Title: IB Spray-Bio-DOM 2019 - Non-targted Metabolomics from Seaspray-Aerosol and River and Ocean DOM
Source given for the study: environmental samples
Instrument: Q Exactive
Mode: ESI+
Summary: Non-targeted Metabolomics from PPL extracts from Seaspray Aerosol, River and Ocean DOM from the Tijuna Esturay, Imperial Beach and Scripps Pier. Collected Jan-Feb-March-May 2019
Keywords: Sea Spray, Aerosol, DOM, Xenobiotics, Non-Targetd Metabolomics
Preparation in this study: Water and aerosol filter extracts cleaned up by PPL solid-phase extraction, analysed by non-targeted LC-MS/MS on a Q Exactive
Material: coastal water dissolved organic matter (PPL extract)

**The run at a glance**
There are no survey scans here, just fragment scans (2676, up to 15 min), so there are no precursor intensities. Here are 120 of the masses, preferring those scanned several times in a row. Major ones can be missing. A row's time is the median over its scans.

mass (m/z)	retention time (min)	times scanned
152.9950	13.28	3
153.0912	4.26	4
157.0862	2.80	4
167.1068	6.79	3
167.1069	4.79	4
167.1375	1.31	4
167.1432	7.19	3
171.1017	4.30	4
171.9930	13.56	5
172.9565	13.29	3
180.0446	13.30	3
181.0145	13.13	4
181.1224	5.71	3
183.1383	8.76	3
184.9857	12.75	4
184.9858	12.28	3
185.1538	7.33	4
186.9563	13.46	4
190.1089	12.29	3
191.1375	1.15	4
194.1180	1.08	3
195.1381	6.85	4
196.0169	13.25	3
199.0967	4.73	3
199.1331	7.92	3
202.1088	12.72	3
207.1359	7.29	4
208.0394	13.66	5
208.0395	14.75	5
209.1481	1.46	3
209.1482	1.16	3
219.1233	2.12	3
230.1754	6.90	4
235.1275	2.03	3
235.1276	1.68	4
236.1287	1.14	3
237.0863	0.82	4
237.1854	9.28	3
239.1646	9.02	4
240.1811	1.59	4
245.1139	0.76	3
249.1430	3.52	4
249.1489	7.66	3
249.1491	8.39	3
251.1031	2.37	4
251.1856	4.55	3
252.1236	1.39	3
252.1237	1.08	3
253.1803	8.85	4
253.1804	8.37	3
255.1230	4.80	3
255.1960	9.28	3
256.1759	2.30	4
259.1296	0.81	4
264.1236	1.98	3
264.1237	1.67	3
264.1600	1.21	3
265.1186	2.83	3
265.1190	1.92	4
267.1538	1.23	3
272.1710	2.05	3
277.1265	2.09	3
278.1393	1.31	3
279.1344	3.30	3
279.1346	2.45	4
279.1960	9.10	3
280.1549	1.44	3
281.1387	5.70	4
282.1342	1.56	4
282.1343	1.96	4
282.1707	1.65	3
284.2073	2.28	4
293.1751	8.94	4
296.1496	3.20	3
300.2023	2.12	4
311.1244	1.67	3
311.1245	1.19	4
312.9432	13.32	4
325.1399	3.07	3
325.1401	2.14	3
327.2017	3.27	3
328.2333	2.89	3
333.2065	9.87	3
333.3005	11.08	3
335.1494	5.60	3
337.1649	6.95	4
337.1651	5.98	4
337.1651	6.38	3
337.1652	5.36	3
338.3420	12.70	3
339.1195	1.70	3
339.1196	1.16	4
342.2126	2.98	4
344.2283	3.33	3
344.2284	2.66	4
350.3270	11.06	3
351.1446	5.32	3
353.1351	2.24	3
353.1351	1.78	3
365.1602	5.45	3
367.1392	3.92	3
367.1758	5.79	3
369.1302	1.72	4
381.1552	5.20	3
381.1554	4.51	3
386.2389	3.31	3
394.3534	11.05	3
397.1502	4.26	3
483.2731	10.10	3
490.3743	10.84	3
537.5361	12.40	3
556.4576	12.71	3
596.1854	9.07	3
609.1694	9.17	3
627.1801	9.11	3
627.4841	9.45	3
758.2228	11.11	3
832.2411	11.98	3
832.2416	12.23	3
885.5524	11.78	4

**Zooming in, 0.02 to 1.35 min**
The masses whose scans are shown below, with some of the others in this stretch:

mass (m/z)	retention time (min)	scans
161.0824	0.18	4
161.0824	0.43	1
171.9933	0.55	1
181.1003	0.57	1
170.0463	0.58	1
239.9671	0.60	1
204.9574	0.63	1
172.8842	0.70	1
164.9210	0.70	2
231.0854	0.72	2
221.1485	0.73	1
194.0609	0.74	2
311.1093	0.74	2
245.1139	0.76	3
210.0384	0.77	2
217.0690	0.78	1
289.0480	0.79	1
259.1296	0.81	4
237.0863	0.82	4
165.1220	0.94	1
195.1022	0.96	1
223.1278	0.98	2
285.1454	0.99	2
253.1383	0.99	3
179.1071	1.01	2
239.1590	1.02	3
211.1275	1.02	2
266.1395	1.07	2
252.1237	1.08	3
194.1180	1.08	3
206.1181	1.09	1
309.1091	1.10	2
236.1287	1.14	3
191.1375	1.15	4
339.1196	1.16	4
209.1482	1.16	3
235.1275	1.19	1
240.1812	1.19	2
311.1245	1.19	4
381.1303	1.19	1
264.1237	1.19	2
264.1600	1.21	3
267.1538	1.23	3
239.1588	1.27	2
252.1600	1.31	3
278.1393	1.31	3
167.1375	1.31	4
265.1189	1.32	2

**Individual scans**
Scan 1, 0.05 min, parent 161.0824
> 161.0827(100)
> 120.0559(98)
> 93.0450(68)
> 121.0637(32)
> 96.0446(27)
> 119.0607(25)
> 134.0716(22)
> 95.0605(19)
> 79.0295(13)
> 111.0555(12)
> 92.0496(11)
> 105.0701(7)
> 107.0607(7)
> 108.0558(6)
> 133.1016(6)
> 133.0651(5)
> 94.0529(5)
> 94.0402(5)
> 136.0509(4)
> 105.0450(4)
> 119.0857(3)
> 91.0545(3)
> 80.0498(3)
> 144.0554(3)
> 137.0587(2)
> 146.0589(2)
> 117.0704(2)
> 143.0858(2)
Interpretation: Composition C8H9N4+; not identified further.
Assigned peaks:
79.0295 = C4H3N2+ (C4H6N2 lost)
92.0496 = C6H6N+ (C2H3N3 lost)
93.0450 = C5H5N2+ (C3H4N2 lost)
94.0402 = C4H4N3+ (C4H5N lost)
95.0605 = C5H7N2+ (C3H2N2 lost)
107.0607 = C6H7N2+ (C2H2N2 lost)
108.0558 = C5H6N3+ (C3H3N lost)
119.0607 = C7H7N2+ (CH2N2 lost)
120.0559 = C6H6N3+ (C2H3N lost)
121.0637 = C6H7N3+•
134.0716 = C7H8N3+ (HCN lost)
161.0827 = precursor

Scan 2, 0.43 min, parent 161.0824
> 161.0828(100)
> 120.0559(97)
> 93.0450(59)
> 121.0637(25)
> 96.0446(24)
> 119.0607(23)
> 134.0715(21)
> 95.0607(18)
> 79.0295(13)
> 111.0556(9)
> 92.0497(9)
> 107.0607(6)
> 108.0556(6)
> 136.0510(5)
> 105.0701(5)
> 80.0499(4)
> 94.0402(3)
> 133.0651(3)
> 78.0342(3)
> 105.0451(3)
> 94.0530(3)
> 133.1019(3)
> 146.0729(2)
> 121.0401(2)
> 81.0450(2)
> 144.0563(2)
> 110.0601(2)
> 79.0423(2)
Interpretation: Composition C8H9N4+; not identified further.
Assigned peaks:
79.0295 = C4H3N2+ (C4H6N2 lost)
80.0499 = C5H6N+ (C3H3N3 lost)
92.0497 = C6H6N+ (C2H3N3 lost)
93.0450 = C5H5N2+ (C3H4N2 lost)
95.0607 = C5H7N2+ (C3H2N2 lost)
107.0607 = C6H7N2+ (C2H2N2 lost)
108.0556 = C5H6N3+ (C3H3N lost)
119.0607 = C7H7N2+ (CH2N2 lost)
120.0559 = C6H6N3+ (C2H3N lost)
121.0637 = C6H7N3+•
134.0715 = C7H8N3+ (HCN lost)
161.0828 = precursor

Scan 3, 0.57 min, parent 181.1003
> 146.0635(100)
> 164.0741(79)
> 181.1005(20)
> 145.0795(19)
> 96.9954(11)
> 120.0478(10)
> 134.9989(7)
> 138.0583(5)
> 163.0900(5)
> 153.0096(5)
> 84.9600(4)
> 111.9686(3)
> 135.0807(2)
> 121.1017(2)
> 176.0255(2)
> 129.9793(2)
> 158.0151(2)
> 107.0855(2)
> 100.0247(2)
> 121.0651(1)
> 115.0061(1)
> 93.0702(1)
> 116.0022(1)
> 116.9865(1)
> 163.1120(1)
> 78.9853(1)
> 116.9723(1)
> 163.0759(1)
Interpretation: Ion C6H17N2O2S+, likely [M+H]+ of C6H16N2O2S; structure open.
Assigned peaks:
120.0478 = C4H10NOS+ (C2H7NO lost)
138.0583 = C4H12NO2S+ (C2H5N lost)
145.0795 = C6H13N2S+ (2 H2O lost)
146.0635 = C6H12NOS+ (H2O + NH3 lost)
163.0900 = C6H15N2OS+ (H2O lost)
164.0741 = C6H14NO2S+ (NH3 lost)
181.1005 = precursor

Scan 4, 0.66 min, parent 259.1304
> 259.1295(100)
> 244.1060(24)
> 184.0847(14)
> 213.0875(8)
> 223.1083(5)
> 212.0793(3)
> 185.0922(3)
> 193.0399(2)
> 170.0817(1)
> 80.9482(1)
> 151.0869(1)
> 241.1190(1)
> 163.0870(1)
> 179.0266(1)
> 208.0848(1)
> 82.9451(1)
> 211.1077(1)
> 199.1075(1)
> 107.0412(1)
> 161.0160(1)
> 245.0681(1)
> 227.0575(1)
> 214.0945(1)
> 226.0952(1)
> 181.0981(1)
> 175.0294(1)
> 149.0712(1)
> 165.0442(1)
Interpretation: Ion C11H19N2O5+, likely [M+H]+ of C11H18N2O5; structure open.
Structure candidates for C11H18N2O5 [M+H]+, most likely first:
aplysiapalythine C, CN=C1CC(O)(CO)CC(NCC(=O)O)=C1OC: 0.29
COC1=C(NC=C(O)CO)CC(O)(CO)CC1=N (in silico): 0.06
not listed: 0.65
Assigned peaks:
151.0869 = C8H11N2O+
163.0870 = C9H11N2O+
170.0817 = C8H12NO3+ (C3H7NO2 lost)
184.0847 = C8H12N2O3+•
185.0922 = C8H13N2O3+ (C3H6O2 lost)
199.1075 = C9H15N2O3+ (C2H4O2 lost)
211.1077 = C10H15N2O3+ (CH4O2 lost)
212.0793 = C9H12N2O4+•
213.0875 = C9H13N2O4+ (C2H6O lost)
223.1083 = C11H15N2O3+ (2 H2O lost)
241.1190 = C11H17N2O4+ (H2O lost)
244.1060 = C10H16N2O5+•
259.1295 = precursor

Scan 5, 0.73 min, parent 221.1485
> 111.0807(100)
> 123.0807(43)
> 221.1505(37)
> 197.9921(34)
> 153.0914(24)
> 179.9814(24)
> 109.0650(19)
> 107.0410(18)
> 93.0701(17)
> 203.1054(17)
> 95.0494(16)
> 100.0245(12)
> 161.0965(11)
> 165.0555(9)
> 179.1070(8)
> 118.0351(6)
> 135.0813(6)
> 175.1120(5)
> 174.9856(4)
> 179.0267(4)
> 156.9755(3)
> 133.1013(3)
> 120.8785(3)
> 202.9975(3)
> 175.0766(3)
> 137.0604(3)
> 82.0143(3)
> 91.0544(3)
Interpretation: The ion at 111.0807 would be the monomer if this is a proton-bound dimer. No formula scored well. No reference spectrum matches.

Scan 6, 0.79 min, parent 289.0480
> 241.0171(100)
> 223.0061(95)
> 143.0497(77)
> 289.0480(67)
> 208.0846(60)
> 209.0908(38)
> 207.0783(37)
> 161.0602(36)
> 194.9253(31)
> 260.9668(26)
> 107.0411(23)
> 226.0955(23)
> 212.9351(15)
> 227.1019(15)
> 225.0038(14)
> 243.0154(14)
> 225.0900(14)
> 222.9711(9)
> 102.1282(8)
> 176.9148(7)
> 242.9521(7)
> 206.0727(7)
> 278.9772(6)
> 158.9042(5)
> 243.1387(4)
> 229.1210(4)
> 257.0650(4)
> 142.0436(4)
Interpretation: Neutral losses: SO3 to 209.0908. No formula scored well. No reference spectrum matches.

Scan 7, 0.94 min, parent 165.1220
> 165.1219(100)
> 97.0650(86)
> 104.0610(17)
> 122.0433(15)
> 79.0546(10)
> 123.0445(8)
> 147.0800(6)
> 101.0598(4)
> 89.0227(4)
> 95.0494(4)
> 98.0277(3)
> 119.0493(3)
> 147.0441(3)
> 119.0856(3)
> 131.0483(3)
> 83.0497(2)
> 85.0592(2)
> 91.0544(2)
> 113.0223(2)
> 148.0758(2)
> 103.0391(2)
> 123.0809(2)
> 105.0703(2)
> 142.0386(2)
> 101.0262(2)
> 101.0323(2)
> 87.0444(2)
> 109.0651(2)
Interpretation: No formula scored well. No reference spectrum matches.

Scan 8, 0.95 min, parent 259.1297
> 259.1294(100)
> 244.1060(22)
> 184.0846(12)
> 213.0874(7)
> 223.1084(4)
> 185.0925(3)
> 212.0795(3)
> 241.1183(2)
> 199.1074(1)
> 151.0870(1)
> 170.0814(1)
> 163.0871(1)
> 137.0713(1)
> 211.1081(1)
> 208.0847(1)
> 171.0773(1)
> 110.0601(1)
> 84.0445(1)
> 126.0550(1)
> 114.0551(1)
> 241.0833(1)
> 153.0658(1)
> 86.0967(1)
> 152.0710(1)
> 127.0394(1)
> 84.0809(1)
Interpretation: Ion C11H19N2O5+, likely [M+H]+ of C11H18N2O5; structure open.
Structure candidates for C11H18N2O5 [M+H]+, most likely first:
aplysiapalythine C, CN=C1CC(O)(CO)CC(NCC(=O)O)=C1OC: 0.29
COC1=C(NC=C(O)CO)CC(O)(CO)CC1=N (in silico): 0.06
not listed: 0.65
Assigned peaks:
151.0870 = C8H11N2O+
163.0871 = C9H11N2O+
170.0814 = C8H12NO3+ (C3H7NO2 lost)
184.0846 = C8H12N2O3+•
185.0925 = C8H13N2O3+ (C3H6O2 lost)
199.1074 = C9H15N2O3+ (C2H4O2 lost)
212.0795 = C9H12N2O4+•
213.0874 = C9H13N2O4+ (C2H6O lost)
223.1084 = C11H15N2O3+ (2 H2O lost)
241.1183 = C11H17N2O4+ (H2O lost)
244.1060 = C10H16N2O5+•
259.1294 = precursor

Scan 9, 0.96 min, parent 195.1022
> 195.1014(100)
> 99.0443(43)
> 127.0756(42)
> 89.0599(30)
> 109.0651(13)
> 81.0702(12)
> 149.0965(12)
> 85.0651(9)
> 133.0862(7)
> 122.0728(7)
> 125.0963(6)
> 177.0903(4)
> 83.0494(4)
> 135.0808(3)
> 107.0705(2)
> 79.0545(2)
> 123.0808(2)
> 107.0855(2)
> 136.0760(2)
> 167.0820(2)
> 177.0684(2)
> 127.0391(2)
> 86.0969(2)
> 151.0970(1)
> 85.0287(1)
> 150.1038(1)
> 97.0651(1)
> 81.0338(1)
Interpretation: Composition C11H15O3+; not identified further.
Assigned peaks:
79.0545 = C6H7+
81.0702 = C6H9+
83.0494 = C5H7O+
85.0651 = C5H9O+
99.0443 = C5H7O2+ (C6H8O lost)
107.0705 = C4H11O3+ (C7H4 lost)
107.0855 = C8H11+ (C3H4O3 lost)
109.0651 = C7H9O+ (C4H6O2 lost)
122.0728 = C8H10O+•
125.0963 = C8H13O+ (C3H2O2 lost)
127.0756 = C7H11O2+ (C4H4O lost)
135.0808 = C9H11O+ (C2H4O2 lost)
149.0965 = C10H13O+ (CH2O2 lost)
195.1014 = precursor

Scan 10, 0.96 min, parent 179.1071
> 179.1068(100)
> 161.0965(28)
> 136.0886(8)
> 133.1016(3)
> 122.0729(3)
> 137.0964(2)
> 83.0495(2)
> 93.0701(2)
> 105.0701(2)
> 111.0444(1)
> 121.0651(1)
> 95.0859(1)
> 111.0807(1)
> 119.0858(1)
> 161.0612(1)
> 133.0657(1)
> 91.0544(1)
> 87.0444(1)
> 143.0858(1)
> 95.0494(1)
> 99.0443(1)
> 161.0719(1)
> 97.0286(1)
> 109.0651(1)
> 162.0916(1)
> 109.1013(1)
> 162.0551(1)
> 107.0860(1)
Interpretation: Ion C11H15O2+, likely [M+H]+ of C11H14O2; structure open.
Assigned peaks:
83.0495 = C5H7O+ (C6H8O lost)
93.0701 = C7H9+ (C4H6O2 lost)
95.0859 = C7H11+ (C4H4O2 lost)
105.0701 = C8H9+ (C3H6O2 lost)
111.0444 = C6H7O2+ (C5H8 lost)
111.0807 = C7H11O+ (C4H4O lost)
119.0858 = C9H11+ (C2H4O2 lost)
121.0651 = C8H9O+ (C3H6O lost)
133.1016 = C10H13+ (CH2O2 lost)
136.0886 = C9H12O+•
137.0964 = C9H13O+ (C2H2O lost)
161.0965 = C11H13O+ (H2O lost)
179.1068 = precursor

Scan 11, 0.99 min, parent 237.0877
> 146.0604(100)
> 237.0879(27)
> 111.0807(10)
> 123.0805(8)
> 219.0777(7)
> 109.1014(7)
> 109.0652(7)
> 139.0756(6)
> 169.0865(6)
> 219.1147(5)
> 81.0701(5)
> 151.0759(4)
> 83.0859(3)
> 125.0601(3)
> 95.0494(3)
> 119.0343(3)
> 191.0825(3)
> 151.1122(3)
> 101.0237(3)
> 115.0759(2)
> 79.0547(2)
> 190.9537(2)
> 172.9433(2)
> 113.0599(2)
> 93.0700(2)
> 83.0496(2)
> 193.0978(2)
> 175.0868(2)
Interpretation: Ion formula probably C11H13N2O4+.
Assigned peaks:
81.0701 = C6H9+
109.0652 = C7H9O+
109.1014 = C8H13+
111.0807 = C7H11O+
139.0756 = C8H11O2+ (C3H2N2O2 lost)
146.0604 = C9H8NO+ (C2H5NO3 lost)
169.0865 = C9H13O3+ (C2N2O lost)
219.0777 = C11H11N2O3+ (H2O lost)
237.0879 = precursor

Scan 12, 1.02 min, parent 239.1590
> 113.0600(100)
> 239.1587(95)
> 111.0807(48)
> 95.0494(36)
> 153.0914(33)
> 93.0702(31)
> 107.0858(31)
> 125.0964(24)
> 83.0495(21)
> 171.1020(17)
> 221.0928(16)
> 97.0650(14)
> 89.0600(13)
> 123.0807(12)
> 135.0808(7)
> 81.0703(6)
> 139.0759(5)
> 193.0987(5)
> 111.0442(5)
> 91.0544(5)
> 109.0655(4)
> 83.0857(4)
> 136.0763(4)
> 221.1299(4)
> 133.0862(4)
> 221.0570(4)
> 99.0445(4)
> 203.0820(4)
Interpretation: Fragments with one fitting formula: 107.0858 C8H11+, 93.0702 C7H9+, 89.0600 C4H9O2+, 81.0703 C6H9+. No formula scored well. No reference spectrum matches.

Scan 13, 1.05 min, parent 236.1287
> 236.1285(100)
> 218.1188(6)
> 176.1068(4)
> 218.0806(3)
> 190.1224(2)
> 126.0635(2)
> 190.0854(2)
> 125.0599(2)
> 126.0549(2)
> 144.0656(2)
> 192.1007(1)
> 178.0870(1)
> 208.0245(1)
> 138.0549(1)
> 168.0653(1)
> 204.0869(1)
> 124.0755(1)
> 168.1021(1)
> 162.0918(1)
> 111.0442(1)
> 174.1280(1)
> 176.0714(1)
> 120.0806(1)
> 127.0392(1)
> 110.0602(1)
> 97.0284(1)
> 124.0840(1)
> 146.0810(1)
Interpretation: Composition C13H18NO3+; not identified further.
Assigned peaks:
97.0284 = C5H5O2+
110.0602 = C6H8NO+
111.0442 = C6H7O2+
120.0806 = C8H10N+
124.0755 = C7H10NO+
125.0599 = C7H9O2+
126.0549 = C6H8NO2+
127.0392 = C6H7O3+
138.0549 = C7H8NO2+ (C6H10O lost)
144.0656 = C6H10NO3+ (C7H8 lost)
146.0810 = C6H12NO3+ (C7H6 lost)
162.0918 = C10H12NO+ (C3H6O2 lost)
168.0653 = C8H10NO3+ (C5H8 lost)
168.1021 = C9H14NO2+ (C4H4O lost)
174.1280 = C12H16N+ (CH2O3 lost)
176.0714 = C10H10NO2+ (C3H8O lost)
176.1068 = C11H14NO+ (C2H4O2 lost)
178.0870 = C10H12NO2+ (C3H6O lost)
190.1224 = C12H16NO+ (CH2O2 lost)
218.1188 = C13H16NO2+ (H2O lost)
236.1285 = precursor

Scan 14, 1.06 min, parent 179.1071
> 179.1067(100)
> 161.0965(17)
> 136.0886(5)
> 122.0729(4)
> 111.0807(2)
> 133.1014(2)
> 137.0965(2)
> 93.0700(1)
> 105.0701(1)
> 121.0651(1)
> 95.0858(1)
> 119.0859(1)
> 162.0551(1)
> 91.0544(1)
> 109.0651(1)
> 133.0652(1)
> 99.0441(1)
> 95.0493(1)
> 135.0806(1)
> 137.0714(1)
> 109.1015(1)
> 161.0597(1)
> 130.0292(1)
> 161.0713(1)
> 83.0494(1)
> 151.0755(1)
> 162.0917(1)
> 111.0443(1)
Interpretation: Ion C11H15O2+, likely [M+H]+ of C11H14O2; structure open.
Assigned peaks:
91.0544 = C7H7+ (C4H8O2 lost)
93.0700 = C7H9+ (C4H6O2 lost)
95.0493 = C6H7O+ (C5H8O lost)
95.0858 = C7H11+ (C4H4O2 lost)
99.0441 = C5H7O2+ (C6H8 lost)
105.0701 = C8H9+ (C3H6O2 lost)
109.0651 = C7H9O+ (C4H6O lost)
109.1015 = C8H13+ (C3H2O2 lost)
111.0807 = C7H11O+ (C4H4O lost)
119.0859 = C9H11+ (C2H4O2 lost)
121.0651 = C8H9O+ (C3H6O lost)
122.0729 = C8H10O+•
133.0652 = C9H9O+ (C2H6O lost)
133.1014 = C10H13+ (CH2O2 lost)
135.0806 = C9H11O+ (C2H4O lost)
136.0886 = C9H12O+•
137.0965 = C9H13O+ (C2H2O lost)
161.0965 = C11H13O+ (H2O lost)
179.1067 = precursor

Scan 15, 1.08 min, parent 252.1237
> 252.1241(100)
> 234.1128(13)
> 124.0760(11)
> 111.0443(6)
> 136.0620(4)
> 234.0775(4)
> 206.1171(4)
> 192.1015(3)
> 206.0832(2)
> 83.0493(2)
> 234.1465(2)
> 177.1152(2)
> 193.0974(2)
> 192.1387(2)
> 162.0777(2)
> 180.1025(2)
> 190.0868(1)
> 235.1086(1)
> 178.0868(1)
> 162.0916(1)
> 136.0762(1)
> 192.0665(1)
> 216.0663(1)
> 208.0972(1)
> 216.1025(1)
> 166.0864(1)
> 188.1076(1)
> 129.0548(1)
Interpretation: Composition C13H18NO4+; not identified further.
Assigned peaks:
83.0493 = C5H7O+
111.0443 = C6H7O2+
124.0760 = C7H10NO+
129.0548 = C6H9O3+
136.0762 = C8H10NO+
162.0916 = C10H12NO+ (C3H6O3 lost)
166.0864 = C9H12NO2+ (C4H6O2 lost)
177.1152 = C11H15NO+•
178.0868 = C10H12NO2+ (C3H6O2 lost)
180.1025 = C10H14NO2+ (C3H4O2 lost)
188.1076 = C12H14NO+ (CH2O2 + H2O lost)
190.0868 = C11H12NO2+ (C2H6O2 lost)
192.0665 = C10H10NO3+ (C3H8O lost)
192.1015 = C11H14NO2+ (C2H4O2 lost)
206.1171 = C12H16NO2+ (CH2O2 lost)
208.0972 = C11H14NO3+ (C2H4O lost)
216.1025 = C13H14NO2+ (2 H2O lost)
234.1128 = C13H16NO3+ (H2O lost)
252.1241 = precursor

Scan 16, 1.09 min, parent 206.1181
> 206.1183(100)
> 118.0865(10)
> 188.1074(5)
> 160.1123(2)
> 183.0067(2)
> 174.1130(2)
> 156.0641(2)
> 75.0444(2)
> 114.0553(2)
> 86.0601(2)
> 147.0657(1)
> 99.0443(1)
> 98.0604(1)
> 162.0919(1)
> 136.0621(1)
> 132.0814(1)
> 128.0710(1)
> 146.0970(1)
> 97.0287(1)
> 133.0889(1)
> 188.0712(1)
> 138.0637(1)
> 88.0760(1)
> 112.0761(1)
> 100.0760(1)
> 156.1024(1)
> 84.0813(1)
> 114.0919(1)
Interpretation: Composition C12H16NO2+; not identified further.
Assigned peaks:
75.0444 = C3H7O2+
84.0813 = C5H10N+
86.0601 = C4H8NO+
88.0760 = C4H10NO+
97.0287 = C5H5O2+
98.0604 = C5H8NO+
99.0443 = C5H7O2+
100.0760 = C5H10NO+
112.0761 = C6H10NO+ (C6H6O lost)
114.0553 = C5H8NO2+ (C7H8 lost)
114.0919 = C6H12NO+ (C6H4O lost)
118.0865 = C5H12NO2+ (C7H4 lost)
128.0710 = C6H10NO2+ (C6H6 lost)
132.0814 = C9H10N+ (C3H6O2 lost)
146.0970 = C10H12N+ (C2H4O2 lost)
156.1024 = C8H14NO2+ (C4H2 lost)
160.1123 = C11H14N+ (CH2O2 lost)
162.0919 = C10H12NO+ (C2H4O lost)
188.1074 = C12H14NO+ (H2O lost)
206.1183 = precursor

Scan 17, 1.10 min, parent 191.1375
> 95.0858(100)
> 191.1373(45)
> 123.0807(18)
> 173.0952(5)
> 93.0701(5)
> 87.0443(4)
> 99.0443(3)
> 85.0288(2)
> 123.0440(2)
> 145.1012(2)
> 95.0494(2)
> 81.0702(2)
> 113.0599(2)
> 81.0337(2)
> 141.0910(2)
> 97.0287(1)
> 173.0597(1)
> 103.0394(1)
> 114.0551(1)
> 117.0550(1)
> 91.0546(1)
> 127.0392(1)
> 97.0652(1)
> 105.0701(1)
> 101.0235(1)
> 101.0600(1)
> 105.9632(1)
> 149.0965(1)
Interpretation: No formula scored well. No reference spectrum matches.

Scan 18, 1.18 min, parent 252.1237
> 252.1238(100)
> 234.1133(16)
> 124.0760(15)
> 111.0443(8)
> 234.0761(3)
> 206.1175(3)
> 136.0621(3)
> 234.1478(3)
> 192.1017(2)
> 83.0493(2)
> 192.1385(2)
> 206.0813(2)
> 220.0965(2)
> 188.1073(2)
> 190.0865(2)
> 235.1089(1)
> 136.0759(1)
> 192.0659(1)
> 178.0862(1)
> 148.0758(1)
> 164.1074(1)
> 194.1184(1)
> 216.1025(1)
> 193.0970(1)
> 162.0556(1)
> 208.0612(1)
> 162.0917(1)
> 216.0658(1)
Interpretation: Composition C13H18NO4+; not identified further.
Assigned peaks:
83.0493 = C5H7O+
111.0443 = C6H7O2+
124.0760 = C7H10NO+
136.0759 = C8H10NO+
148.0758 = C9H10NO+
162.0556 = C9H8NO2+ (C4H10O2 lost)
162.0917 = C10H12NO+ (C3H6O3 lost)
164.1074 = C10H14NO+ (C3H4O3 lost)
178.0862 = C10H12NO2+ (C3H6O2 lost)
188.1073 = C12H14NO+ (CH2O2 + H2O lost)
190.0865 = C11H12NO2+ (C2H6O2 lost)
192.0659 = C10H10NO3+ (C3H8O lost)
192.1017 = C11H14NO2+ (C2H4O2 lost)
194.1184 = C11H16NO2+ (C2H2O2 lost)
206.0813 = C11H12NO3+ (C2H6O lost)
206.1175 = C12H16NO2+ (CH2O2 lost)
208.0612 = C10H10NO4+ (C3H8 lost)
216.1025 = C13H14NO2+ (2 H2O lost)
220.0965 = C12H14NO3+ (CH4O lost)
234.1133 = C13H16NO3+ (H2O lost)
252.1238 = precursor

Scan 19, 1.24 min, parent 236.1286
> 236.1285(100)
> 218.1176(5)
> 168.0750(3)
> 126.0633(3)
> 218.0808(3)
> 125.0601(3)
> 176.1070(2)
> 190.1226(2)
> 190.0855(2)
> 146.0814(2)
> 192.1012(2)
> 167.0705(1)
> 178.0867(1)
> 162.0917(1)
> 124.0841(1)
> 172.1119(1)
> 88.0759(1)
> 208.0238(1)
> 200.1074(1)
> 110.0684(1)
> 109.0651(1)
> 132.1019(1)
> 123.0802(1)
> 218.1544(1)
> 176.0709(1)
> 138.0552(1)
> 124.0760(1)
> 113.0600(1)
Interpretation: Composition C13H18NO3+; not identified further.
Assigned peaks:
88.0759 = C4H10NO+
109.0651 = C7H9O+
113.0600 = C6H9O2+
124.0760 = C7H10NO+
125.0601 = C7H9O2+
132.1019 = C6H14NO2+
138.0552 = C7H8NO2+ (C6H10O lost)
146.0814 = C6H12NO3+ (C7H6 lost)
162.0917 = C10H12NO+ (C3H6O2 lost)
167.0705 = C9H11O3+ (C4H7N lost)
172.1119 = C12H14N+ (CH2O2 + H2O lost)
176.0709 = C10H10NO2+ (C3H8O lost)
176.1070 = C11H14NO+ (C2H4O2 lost)
178.0867 = C10H12NO2+ (C3H6O lost)
190.1226 = C12H16NO+ (CH2O2 lost)
200.1074 = C13H14NO+ (2 H2O lost)
218.1176 = C13H16NO2+ (H2O lost)
236.1285 = precursor

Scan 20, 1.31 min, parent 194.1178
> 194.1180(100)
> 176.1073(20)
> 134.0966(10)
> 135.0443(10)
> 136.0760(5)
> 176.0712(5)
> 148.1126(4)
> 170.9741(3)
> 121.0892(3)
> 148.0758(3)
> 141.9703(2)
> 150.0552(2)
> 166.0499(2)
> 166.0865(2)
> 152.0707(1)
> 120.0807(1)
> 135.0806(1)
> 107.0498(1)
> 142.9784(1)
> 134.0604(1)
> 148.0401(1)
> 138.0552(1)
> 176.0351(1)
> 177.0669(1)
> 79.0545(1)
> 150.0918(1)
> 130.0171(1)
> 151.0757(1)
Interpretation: Composition C11H16NO2+; not identified further.
Assigned peaks:
79.0545 = C6H7+
107.0498 = C7H7O+ (C4H9NO lost)
120.0807 = C8H10N+ (C3H6O2 lost)
134.0604 = C8H8NO+ (C3H8O lost)
134.0966 = C9H12N+ (C2H4O2 lost)
135.0443 = C8H7O2+ (C3H9N lost)
135.0806 = C9H11O+ (C2H5NO lost)
136.0760 = C8H10NO+ (C3H6O lost)
138.0552 = C7H8NO2+ (C4H8 lost)
148.0758 = C9H10NO+ (C2H6O lost)
148.1126 = C10H14N+ (CH2O2 lost)
150.0552 = C8H8NO2+ (C3H8 lost)
150.0918 = C9H12NO+ (C2H4O lost)
151.0757 = C9H11O2+ (C2H5N lost)
152.0707 = C8H10NO2+ (C3H6 lost)
166.0865 = C9H12NO2+ (C2H4 lost)
176.1073 = C11H14NO+ (H2O lost)
194.1180 = precursor

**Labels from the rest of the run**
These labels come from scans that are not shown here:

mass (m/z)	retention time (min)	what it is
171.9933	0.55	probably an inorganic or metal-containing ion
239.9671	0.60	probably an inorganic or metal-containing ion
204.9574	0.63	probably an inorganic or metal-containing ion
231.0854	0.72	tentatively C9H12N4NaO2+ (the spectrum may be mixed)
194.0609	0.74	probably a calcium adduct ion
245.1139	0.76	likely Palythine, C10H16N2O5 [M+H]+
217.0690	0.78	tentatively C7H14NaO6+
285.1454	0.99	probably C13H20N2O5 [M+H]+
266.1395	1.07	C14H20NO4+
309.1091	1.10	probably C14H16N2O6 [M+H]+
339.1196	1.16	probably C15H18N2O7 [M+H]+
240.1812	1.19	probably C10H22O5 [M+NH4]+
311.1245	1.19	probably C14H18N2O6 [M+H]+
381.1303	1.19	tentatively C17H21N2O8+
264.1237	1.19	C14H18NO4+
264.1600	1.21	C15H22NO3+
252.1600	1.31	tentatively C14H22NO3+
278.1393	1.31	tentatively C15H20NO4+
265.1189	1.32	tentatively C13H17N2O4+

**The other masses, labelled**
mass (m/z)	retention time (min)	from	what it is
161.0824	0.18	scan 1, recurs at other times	C8H9N4+ (perhaps background, or a peak's tail)
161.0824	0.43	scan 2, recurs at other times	C8H9N4+ (perhaps background, or a peak's tail)
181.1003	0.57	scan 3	probably C6H16N2O2S [M+H]+
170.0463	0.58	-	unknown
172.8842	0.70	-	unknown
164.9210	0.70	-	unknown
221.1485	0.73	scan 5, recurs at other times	unknown (perhaps background, or a peak's tail)
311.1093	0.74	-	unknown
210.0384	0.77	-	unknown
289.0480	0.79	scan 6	unknown
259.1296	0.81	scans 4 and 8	probably C11H18N2O5 [M+H]+
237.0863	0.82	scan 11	tentatively C11H13N2O4+
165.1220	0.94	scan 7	unknown
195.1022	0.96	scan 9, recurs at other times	C11H15O3+ (perhaps background, or a peak's tail)
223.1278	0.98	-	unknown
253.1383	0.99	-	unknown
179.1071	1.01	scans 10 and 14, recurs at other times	probably C11H14O2 [M+H]+ (perhaps background, or a peak's tail)
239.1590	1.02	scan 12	unknown
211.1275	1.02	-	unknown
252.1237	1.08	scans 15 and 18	C13H18NO4+
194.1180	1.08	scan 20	C11H16NO2+
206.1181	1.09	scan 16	C12H16NO2+
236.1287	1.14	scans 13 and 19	C13H18NO3+
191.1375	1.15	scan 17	unknown
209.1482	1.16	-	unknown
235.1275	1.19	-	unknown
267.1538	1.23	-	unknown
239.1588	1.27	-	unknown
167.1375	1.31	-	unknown